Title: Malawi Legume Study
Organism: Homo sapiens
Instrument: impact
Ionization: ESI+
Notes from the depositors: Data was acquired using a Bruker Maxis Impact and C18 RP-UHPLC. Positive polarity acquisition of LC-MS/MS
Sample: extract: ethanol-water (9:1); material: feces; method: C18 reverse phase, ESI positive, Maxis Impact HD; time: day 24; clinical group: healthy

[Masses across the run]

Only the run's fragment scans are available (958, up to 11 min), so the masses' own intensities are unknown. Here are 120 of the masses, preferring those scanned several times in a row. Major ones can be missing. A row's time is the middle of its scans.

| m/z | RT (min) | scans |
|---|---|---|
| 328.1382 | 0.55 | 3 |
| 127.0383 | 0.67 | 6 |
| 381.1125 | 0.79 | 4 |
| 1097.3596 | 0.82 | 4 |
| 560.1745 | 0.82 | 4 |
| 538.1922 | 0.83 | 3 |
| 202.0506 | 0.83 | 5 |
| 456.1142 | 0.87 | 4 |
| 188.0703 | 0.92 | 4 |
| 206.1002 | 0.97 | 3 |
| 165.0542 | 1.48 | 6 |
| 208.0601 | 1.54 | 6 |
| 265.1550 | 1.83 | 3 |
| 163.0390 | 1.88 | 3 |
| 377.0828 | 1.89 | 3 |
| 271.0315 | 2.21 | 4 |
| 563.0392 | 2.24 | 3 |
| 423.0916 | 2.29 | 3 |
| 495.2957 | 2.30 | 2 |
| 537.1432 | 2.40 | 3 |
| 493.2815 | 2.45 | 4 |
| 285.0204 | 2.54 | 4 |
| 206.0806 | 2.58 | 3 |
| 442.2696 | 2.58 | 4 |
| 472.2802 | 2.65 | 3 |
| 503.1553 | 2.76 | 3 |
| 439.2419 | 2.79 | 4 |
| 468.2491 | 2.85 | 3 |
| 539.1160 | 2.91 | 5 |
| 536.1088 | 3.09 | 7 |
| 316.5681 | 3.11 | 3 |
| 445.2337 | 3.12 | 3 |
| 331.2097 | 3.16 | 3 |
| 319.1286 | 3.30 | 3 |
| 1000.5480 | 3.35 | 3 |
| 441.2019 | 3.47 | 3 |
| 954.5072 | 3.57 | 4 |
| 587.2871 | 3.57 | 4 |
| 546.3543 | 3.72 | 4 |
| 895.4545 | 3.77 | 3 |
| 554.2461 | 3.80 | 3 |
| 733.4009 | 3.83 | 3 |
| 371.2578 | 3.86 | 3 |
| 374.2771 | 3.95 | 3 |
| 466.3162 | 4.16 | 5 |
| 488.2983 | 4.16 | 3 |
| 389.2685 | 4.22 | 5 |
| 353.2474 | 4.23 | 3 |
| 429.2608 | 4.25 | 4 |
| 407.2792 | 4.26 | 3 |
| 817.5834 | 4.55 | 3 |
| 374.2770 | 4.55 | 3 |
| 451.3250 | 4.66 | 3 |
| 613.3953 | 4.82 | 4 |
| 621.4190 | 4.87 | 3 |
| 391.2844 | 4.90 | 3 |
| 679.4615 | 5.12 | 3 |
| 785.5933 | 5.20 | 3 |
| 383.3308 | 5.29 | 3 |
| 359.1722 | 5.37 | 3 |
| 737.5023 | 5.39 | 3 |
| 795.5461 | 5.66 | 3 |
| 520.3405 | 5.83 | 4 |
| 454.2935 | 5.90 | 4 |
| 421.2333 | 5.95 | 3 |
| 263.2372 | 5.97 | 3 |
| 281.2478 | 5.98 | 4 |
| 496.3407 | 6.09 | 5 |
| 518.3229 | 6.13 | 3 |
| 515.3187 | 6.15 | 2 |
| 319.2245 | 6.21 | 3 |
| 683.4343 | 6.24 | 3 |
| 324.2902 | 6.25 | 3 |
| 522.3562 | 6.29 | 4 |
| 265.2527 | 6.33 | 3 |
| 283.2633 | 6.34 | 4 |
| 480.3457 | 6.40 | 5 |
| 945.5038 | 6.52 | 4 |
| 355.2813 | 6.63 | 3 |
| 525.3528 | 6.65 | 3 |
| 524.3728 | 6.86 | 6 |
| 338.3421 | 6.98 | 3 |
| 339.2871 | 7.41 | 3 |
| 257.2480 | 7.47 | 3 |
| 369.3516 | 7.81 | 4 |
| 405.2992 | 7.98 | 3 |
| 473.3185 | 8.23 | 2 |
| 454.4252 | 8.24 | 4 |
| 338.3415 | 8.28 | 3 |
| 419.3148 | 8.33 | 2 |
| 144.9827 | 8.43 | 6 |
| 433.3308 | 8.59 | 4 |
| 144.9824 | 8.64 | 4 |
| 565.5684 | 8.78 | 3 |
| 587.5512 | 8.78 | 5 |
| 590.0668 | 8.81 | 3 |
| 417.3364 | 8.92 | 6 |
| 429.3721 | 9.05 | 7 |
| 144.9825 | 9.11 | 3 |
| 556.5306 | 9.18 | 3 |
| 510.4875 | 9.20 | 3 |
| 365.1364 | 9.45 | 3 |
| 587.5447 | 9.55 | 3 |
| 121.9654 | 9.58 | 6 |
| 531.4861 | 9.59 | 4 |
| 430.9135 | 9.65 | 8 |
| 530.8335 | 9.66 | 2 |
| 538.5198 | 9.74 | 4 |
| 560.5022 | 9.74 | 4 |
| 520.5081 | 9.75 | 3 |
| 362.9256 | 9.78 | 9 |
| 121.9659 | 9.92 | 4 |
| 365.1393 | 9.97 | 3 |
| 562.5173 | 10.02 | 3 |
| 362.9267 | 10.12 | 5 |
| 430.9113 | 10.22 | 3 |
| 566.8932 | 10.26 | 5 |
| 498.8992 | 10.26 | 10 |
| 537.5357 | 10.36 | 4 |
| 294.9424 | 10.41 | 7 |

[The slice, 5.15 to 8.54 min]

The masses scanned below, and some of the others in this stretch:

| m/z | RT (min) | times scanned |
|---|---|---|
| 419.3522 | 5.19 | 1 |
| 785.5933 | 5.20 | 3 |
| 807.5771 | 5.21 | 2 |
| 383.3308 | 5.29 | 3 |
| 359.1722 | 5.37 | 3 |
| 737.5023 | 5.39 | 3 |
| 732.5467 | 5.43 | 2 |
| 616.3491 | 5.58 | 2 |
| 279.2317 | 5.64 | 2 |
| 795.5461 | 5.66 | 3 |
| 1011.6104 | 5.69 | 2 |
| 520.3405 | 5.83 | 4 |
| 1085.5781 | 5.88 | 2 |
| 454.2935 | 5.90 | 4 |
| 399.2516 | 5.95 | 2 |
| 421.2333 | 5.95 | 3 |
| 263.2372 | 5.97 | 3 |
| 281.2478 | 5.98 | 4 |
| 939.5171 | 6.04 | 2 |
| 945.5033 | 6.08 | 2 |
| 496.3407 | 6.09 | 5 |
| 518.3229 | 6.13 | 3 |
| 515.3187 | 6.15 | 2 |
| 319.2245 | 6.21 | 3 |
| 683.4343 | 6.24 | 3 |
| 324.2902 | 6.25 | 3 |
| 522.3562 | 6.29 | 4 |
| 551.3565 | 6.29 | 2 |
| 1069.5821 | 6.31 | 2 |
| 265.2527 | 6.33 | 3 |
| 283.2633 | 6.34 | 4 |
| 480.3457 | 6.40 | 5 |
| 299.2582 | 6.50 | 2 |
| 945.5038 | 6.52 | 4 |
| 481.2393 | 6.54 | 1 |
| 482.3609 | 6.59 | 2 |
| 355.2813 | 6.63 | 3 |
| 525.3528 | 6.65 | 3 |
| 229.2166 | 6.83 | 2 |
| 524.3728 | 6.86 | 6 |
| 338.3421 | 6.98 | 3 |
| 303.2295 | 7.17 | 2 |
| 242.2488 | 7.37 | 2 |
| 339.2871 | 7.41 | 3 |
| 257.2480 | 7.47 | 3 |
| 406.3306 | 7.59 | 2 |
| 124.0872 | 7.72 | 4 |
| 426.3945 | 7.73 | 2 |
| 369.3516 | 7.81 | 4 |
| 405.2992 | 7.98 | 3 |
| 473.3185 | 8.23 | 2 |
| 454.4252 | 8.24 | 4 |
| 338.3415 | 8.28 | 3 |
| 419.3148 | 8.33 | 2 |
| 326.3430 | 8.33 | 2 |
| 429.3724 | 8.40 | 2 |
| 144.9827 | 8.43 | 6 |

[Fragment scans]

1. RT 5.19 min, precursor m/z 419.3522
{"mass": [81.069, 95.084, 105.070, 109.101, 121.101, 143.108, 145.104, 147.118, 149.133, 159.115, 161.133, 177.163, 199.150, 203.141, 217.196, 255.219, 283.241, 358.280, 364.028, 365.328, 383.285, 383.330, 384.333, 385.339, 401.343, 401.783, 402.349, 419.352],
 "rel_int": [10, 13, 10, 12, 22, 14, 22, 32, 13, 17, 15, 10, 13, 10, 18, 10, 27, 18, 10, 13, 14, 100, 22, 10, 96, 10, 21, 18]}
The ion is C27H47O3+. Likely class: Steroids and steroid derivatives.
Fragment ions:
81.069 C6H9+
105.070 C8H9+
109.101 C8H13+
121.101 C9H13+
147.118 C11H15+
149.133 C11H17+
161.133 C12H17+
177.163 C13H21+
217.196 C16H25+
383.330 C27H43O+ (loss of 2 H2O)
401.343 C27H45O2+ (loss of H2O)
419.352 C27H47O3+ precursor

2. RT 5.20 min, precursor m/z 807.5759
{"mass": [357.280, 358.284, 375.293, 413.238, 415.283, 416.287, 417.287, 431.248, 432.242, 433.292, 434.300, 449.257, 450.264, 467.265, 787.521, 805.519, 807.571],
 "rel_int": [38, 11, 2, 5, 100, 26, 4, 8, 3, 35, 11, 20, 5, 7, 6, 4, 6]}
The ion is C48H80NaO8+. Likely class: Steroids and steroid derivatives.
Fragment ions:
357.280 C24H37O2+
449.257 C25H37O7+
807.571 C48H80NaO8+ precursor

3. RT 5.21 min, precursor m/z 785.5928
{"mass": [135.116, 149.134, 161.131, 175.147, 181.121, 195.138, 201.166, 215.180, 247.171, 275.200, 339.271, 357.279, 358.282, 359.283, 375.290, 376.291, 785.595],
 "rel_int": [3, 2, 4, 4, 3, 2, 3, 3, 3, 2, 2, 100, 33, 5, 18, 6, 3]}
The ion is C48H81O8+. Likely class: Steroids and steroid derivatives.
Fragment ions:
175.147 C13H19+
357.279 C24H37O2+
375.290 C24H39O3+
785.595 C48H81O8+ precursor

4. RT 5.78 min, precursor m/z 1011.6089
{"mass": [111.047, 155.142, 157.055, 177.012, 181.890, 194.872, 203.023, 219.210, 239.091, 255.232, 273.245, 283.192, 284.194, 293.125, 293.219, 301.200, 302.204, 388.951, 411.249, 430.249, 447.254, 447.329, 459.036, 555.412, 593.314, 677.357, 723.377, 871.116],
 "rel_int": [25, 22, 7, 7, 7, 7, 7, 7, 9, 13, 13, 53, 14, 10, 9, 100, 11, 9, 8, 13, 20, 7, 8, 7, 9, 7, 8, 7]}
Likely formula C50H90O20 ([M+H]+, ion C50H91O20+). Likely class: Organooxygen compounds. A better scan would help confirm this.
Fragment ions:
155.142 C10H19O+
219.210 C16H27+
239.091 C12H15O5+
255.232 C16H31O2+
283.192 C16H27O4+
293.125 C12H21O8+
301.200 C16H29O5+
447.254 C29H35O4+
593.314 C28H49O13+
677.357 C29H57O17+
723.377 C34H59O16+

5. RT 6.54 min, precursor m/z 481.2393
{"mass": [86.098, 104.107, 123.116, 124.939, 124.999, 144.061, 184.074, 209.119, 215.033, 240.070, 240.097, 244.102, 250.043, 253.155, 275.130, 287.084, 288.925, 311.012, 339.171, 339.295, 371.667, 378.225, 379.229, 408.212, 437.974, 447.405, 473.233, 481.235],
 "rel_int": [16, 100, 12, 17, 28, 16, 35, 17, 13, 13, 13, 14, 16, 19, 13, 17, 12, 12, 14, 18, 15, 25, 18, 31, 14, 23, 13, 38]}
By mass alone: 123.116 C9H15+, 104.107 C5H14NO+. Often a marker: 104.107 (choline); isomers are possible. No confident formula. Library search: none.

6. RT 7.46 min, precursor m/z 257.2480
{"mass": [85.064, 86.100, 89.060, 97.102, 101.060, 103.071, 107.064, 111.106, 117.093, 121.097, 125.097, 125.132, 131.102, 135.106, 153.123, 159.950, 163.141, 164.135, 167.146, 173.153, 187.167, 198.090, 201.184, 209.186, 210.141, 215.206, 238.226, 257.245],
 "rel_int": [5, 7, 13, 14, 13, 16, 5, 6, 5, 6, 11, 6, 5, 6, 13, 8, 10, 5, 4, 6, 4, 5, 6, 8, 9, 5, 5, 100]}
Neutral losses: C4H8 to 201.184. By mass alone: 125.132 C9H17+, 97.102 C7H13+, 89.060 C4H9O2+. Often a marker: 89.060 (polyethylene glycol unit); isomers are possible. No confident formula. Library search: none.

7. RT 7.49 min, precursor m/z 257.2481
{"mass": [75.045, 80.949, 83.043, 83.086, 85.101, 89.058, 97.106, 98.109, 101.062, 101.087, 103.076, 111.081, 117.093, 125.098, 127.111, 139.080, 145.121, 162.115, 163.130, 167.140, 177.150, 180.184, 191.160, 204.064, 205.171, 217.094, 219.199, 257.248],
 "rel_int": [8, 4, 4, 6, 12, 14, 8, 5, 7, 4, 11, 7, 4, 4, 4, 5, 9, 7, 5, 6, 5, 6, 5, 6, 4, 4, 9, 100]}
The ion is C16H33O2+.

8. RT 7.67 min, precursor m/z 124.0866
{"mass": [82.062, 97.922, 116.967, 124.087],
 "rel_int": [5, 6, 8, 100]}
Best ion formula, uncertain: C6H10N3+.

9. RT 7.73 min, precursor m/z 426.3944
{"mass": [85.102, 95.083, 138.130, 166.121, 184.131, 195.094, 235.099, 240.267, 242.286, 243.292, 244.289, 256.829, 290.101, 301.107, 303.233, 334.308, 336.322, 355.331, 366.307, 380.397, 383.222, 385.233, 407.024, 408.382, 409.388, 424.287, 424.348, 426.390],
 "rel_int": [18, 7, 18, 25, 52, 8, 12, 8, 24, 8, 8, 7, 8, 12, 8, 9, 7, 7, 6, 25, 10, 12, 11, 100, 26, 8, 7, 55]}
Neutral losses: H2O to 408.382. By mass alone: 85.102 C6H13+. No confident formula. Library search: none.

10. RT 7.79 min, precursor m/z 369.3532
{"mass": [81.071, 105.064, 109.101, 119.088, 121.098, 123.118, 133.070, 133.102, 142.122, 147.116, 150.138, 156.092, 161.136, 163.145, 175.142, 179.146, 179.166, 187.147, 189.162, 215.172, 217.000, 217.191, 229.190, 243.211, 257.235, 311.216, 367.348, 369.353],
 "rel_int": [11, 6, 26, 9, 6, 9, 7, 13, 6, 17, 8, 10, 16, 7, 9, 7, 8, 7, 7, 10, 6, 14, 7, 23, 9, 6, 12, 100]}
Best ion formula, uncertain: C27H45+.

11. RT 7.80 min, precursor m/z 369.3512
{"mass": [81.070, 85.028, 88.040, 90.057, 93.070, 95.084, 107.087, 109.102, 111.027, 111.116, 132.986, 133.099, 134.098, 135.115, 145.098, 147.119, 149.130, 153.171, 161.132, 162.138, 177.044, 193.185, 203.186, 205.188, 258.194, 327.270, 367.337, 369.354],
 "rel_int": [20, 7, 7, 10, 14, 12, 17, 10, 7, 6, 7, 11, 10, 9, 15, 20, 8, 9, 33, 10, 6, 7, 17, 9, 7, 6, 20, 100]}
By mass alone: 111.116 C8H15+, 109.102 C8H13+, 107.087 C8H11+, 93.070 C7H9+, 88.040 C3H6NO2+, 81.070 C6H9+. No confident formula. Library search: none.

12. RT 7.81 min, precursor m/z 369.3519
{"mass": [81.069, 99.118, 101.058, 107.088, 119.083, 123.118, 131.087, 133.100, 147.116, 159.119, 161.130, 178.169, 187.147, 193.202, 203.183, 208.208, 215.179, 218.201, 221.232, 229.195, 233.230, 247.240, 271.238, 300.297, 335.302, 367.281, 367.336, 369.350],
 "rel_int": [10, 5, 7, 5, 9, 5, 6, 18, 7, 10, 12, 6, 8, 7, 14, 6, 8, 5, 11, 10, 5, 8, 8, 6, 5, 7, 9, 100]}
Best ion formula, uncertain: C27H45+.

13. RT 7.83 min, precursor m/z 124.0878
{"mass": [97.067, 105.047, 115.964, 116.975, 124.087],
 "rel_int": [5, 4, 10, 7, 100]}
Best ion formula, uncertain: C6H10N3+. A better scan would help confirm this.

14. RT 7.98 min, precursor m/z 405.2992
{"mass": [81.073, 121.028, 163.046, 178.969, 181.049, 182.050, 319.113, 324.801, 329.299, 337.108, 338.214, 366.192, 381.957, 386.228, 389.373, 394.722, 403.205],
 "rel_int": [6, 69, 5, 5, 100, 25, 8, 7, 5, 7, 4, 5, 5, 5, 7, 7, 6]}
Best ion formula, uncertain: C25H41O4+.
Chance of each structure for C25H40O4 [M+H]+:
0.10 2-hexadecoxy-2-methyl-1,3-benzodioxin-4-one, CCCCCCCCCCCCCCCCOC1(C)OC(=O)c2ccccc2O1
0.90 other
Fragment ions:
121.028 C7H5O2+
181.049 C9H9O4+

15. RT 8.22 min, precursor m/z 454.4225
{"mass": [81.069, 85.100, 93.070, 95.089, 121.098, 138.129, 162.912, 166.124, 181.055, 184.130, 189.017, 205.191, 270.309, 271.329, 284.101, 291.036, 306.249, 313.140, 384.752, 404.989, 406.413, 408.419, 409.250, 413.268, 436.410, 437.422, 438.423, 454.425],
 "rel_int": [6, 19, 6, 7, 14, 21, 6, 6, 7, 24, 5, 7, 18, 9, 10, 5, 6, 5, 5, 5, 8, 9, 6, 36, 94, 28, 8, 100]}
The ion is C28H56NO3+. A better scan would help confirm this.

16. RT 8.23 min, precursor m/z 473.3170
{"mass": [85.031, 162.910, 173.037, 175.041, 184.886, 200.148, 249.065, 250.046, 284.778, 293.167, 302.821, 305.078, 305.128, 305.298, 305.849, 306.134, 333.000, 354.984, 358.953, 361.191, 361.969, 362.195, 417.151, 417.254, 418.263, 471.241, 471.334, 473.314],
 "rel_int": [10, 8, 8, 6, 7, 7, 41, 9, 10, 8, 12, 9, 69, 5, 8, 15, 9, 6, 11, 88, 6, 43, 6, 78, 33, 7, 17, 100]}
Likely formula C29H45O3P ([M+H]+, ion C29H46O3P+). Likely class: Benzene and substituted derivatives.
Chance of each structure for C29H45O3P [M+H]+:
0.25 CC(C)(C)c1ccc(OP(C)(=O)Oc2ccc(C(C)(C)C)cc2C(C)(C)C)c(C(C)(C)C)c1
0.14 bis(2,4-ditert-butylphenyl) methyl phosphite, COP(Oc1ccc(C(C)(C)C)cc1C(C)(C)C)Oc1ccc(C(C)(C)C)cc1C(C)(C)C
0.11 Cc1cc(C(C)(C)C)c(OP(O)Oc2ccc(C(C)(C)C)cc2C(C)(C)C)c(C(C)(C)C)c1
0.50 other
Fragment ions:
173.037 C7H10O3P+
305.128 C17H22O3P+
361.191 C21H30O3P+
417.254 C25H38O3P+ (loss of C4H8)
473.314 C29H46O3P+ precursor

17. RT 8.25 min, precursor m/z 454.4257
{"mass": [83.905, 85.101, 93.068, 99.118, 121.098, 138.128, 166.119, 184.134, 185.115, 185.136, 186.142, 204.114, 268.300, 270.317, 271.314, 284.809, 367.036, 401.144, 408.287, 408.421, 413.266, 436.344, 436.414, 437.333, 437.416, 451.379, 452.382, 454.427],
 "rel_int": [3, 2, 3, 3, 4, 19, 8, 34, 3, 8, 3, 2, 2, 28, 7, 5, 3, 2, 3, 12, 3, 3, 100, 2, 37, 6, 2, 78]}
The ion is C28H56NO3+. A better scan would help confirm this.
Fragment ions:
138.128 C9H16N+
184.134 C10H18NO2+
270.317 C18H40N+
408.421 C27H54NO+ (loss of CH2O2)
436.414 C28H54NO2+ (loss of H2O)
454.427 C28H56NO3+ precursor

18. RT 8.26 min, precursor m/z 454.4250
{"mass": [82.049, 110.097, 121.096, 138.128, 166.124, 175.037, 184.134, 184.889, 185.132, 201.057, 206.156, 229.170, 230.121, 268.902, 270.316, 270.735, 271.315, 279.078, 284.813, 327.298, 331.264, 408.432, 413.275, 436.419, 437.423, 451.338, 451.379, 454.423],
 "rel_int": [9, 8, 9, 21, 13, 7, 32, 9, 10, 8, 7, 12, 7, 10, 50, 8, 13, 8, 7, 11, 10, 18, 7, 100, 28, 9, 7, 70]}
Best ion formula, uncertain: C28H56NO3+.

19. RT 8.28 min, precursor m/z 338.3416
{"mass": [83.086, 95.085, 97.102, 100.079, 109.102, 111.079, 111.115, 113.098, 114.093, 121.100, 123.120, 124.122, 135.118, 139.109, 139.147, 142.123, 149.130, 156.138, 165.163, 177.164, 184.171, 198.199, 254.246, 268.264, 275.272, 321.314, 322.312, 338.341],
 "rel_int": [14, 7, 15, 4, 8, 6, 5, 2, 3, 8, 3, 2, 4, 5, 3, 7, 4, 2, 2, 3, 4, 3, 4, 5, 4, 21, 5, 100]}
Likely formula C22H43NO ([M+H]+, ion C22H44NO+).
Fragment ions:
83.086 C6H11+
95.085 C7H11+
97.102 C7H13+
109.102 C8H13+
121.100 C9H13+
135.118 C10H15+
142.123 C8H16NO+
156.138 C9H18NO+
165.163 C12H21+
177.164 C13H21+
184.171 C11H22NO+
254.246 C16H32NO+ (loss of C6H12)
268.264 C17H34NO+ (loss of C5H10)
275.272 C20H35+
321.314 C22H41O+ (loss of NH3)
322.312 C21H40NO+ (loss of CH4)
338.341 C22H44NO+ precursor

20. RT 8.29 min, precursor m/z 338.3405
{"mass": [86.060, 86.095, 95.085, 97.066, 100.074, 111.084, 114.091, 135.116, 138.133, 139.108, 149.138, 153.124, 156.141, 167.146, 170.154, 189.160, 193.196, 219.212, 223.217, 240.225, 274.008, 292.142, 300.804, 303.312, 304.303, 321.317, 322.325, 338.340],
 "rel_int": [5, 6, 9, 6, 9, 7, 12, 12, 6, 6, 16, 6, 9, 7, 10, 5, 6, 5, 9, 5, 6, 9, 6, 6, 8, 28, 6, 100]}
Tentatively the lipid FA 22:1 amide (C22H43NO, [M+H]+).

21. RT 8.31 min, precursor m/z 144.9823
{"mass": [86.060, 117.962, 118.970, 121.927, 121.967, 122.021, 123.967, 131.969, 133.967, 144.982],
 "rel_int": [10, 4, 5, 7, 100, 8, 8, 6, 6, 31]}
Reads as inorganic or metal-containing ion.

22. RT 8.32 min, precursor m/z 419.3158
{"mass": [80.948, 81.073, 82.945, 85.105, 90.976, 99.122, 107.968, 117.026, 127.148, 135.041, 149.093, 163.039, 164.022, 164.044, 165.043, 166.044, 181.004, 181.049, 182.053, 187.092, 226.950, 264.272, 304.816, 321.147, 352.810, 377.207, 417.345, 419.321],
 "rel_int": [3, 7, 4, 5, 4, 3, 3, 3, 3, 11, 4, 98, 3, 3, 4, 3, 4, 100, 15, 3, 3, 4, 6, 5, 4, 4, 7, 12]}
[M+H]+ of C26H42O4; a weak lead is heptadecyl 3-(3,4-dihydroxyphenyl)prop-2-enoate, CCCCCCCCCCCCCCCCCOC(=O)C=Cc1ccc(O)c(O)c1 or something close to it.
Fragment ions:
163.039 C9H7O3+
181.049 C9H9O4+
419.321 C26H43O4+ precursor

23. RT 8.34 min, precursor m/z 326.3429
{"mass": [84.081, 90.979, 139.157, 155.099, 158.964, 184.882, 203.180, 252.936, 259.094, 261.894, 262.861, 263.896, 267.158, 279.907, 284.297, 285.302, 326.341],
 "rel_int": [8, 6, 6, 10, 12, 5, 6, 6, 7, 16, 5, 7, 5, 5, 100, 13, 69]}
Best ion formula, uncertain: C21H44NO+.
Chance of each structure for C21H43NO [M+H]+:
0.06 N-propan-2-yloctadecanamide, CCCCCCCCCCCCCCCCCC(=O)NC(C)C
0.05 16-methyl-N-propan-2-ylheptadecanamide, CC(C)CCCCCCCCCCCCCCC(=O)NC(C)C
0.89 other
Fragment ions:
84.081 C5H10N+
284.297 C18H38NO+ (loss of C3H6)
326.341 C21H44NO+ precursor

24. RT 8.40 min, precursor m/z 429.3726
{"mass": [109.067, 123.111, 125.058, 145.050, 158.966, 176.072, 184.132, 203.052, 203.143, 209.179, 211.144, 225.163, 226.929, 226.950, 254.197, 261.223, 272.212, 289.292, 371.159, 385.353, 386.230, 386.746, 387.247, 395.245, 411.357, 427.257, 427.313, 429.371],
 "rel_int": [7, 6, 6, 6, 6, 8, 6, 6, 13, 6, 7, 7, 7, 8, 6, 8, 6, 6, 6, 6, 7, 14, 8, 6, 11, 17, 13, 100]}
Best ion formula, uncertain: C29H49O2+.

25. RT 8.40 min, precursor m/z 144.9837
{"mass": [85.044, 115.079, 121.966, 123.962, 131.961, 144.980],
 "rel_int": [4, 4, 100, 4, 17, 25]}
Best ion formula, uncertain: C5H2N2NaS+. A better scan would help confirm this. Much of the strong signal is not assigned to this ion.

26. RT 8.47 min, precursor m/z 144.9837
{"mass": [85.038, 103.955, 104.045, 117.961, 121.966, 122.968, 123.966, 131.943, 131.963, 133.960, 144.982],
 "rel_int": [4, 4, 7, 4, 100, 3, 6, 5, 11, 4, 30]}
Best ion formula, uncertain: C5H2N2NaS+. A better scan would help confirm this. Much of the strong signal is not assigned to this ion.

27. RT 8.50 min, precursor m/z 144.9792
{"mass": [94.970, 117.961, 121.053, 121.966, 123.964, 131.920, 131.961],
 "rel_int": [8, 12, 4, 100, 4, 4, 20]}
Reads as inorganic or metal-containing ion. A better scan would help confirm this.

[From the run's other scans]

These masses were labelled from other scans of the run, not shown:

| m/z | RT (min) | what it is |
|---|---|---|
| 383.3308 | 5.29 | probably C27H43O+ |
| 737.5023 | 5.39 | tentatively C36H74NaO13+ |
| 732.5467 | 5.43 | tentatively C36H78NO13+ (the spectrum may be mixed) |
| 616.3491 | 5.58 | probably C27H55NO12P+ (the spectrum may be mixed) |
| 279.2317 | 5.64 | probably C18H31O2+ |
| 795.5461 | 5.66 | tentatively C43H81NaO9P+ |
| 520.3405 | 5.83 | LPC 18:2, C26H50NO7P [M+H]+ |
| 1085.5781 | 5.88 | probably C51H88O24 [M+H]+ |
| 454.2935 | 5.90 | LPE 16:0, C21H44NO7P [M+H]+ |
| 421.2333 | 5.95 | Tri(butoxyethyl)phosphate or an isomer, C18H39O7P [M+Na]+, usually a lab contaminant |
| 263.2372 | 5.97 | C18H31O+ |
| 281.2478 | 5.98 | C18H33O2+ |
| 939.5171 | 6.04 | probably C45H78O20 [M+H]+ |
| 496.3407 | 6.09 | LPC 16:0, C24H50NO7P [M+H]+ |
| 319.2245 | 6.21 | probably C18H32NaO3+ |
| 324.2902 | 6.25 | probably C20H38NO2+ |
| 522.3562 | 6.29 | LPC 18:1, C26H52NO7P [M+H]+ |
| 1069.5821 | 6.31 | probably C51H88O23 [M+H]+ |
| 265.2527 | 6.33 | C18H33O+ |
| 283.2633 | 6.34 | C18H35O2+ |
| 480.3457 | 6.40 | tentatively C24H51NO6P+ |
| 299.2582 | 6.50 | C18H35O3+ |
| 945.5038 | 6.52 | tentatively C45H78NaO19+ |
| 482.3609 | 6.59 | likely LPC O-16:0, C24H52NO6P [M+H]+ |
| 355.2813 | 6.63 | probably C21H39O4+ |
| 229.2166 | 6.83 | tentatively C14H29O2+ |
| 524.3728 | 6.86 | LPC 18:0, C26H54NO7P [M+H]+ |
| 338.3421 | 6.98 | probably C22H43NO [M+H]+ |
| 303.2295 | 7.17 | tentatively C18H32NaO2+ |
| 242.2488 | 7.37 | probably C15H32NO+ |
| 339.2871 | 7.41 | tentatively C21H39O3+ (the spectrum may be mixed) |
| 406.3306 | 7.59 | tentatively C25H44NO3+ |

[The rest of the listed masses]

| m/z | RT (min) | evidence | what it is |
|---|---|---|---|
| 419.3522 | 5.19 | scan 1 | C27H47O3+ |
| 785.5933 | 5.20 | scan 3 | C48H81O8+ |
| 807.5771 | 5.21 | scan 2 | C48H80NaO8+ |
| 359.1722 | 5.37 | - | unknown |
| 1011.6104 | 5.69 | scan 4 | probably C50H90O20 [M+H]+ |
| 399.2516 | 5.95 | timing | probably [M+H]+ of the molecule that gives 421.2333 (Tri(butoxyethyl)phosphate or an isomer), usually a lab contaminant |
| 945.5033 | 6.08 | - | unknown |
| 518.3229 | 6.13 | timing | probably [M+Na]+ of the molecule that gives 496.3407 (LPC 16:0) |
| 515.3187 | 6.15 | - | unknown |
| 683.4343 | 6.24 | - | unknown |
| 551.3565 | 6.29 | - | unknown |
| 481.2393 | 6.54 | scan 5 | unknown |
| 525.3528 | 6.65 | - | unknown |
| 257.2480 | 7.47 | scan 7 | probably C16H33O2+ |
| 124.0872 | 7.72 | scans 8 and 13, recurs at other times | tentatively C6H10N3+ (perhaps background, or a peak's tail) |
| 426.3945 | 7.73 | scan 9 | unknown |
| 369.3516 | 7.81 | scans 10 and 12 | tentatively C27H45+ |
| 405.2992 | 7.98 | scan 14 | tentatively C25H41O4+ |
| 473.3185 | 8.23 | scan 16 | probably C29H45O3P [M+H]+ |
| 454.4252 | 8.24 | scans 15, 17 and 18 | probably C28H56NO3+ |
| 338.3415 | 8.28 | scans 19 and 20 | tentatively FA 22:1 amide, C22H43NO [M+H]+, usually a lab contaminant |
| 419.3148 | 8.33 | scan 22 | tentatively heptadecyl 3-(3,4-dihydroxyphenyl)prop-2-enoate or an isomer, C26H42O4 [M+H]+ |
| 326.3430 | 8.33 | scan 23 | tentatively C21H44NO+ |
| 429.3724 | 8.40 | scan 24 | tentatively C29H49O2+ |
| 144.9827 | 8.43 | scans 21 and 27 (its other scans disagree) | probably an inorganic or metal-containing ion |

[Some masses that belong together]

- At 5.95 min, 2 masses probably come from one molecule, Tri(butoxyethyl)phosphate or an isomer (C18H39O7P), usually a lab contaminant: 421.2333 [M+Na]+ and 399.2516 [M+H]+.
- At 6.09 min, 2 masses probably come from one molecule, LPC 16:0 (C24H50NO7P): 496.3407 [M+H]+ and 518.3229 [M+Na]+.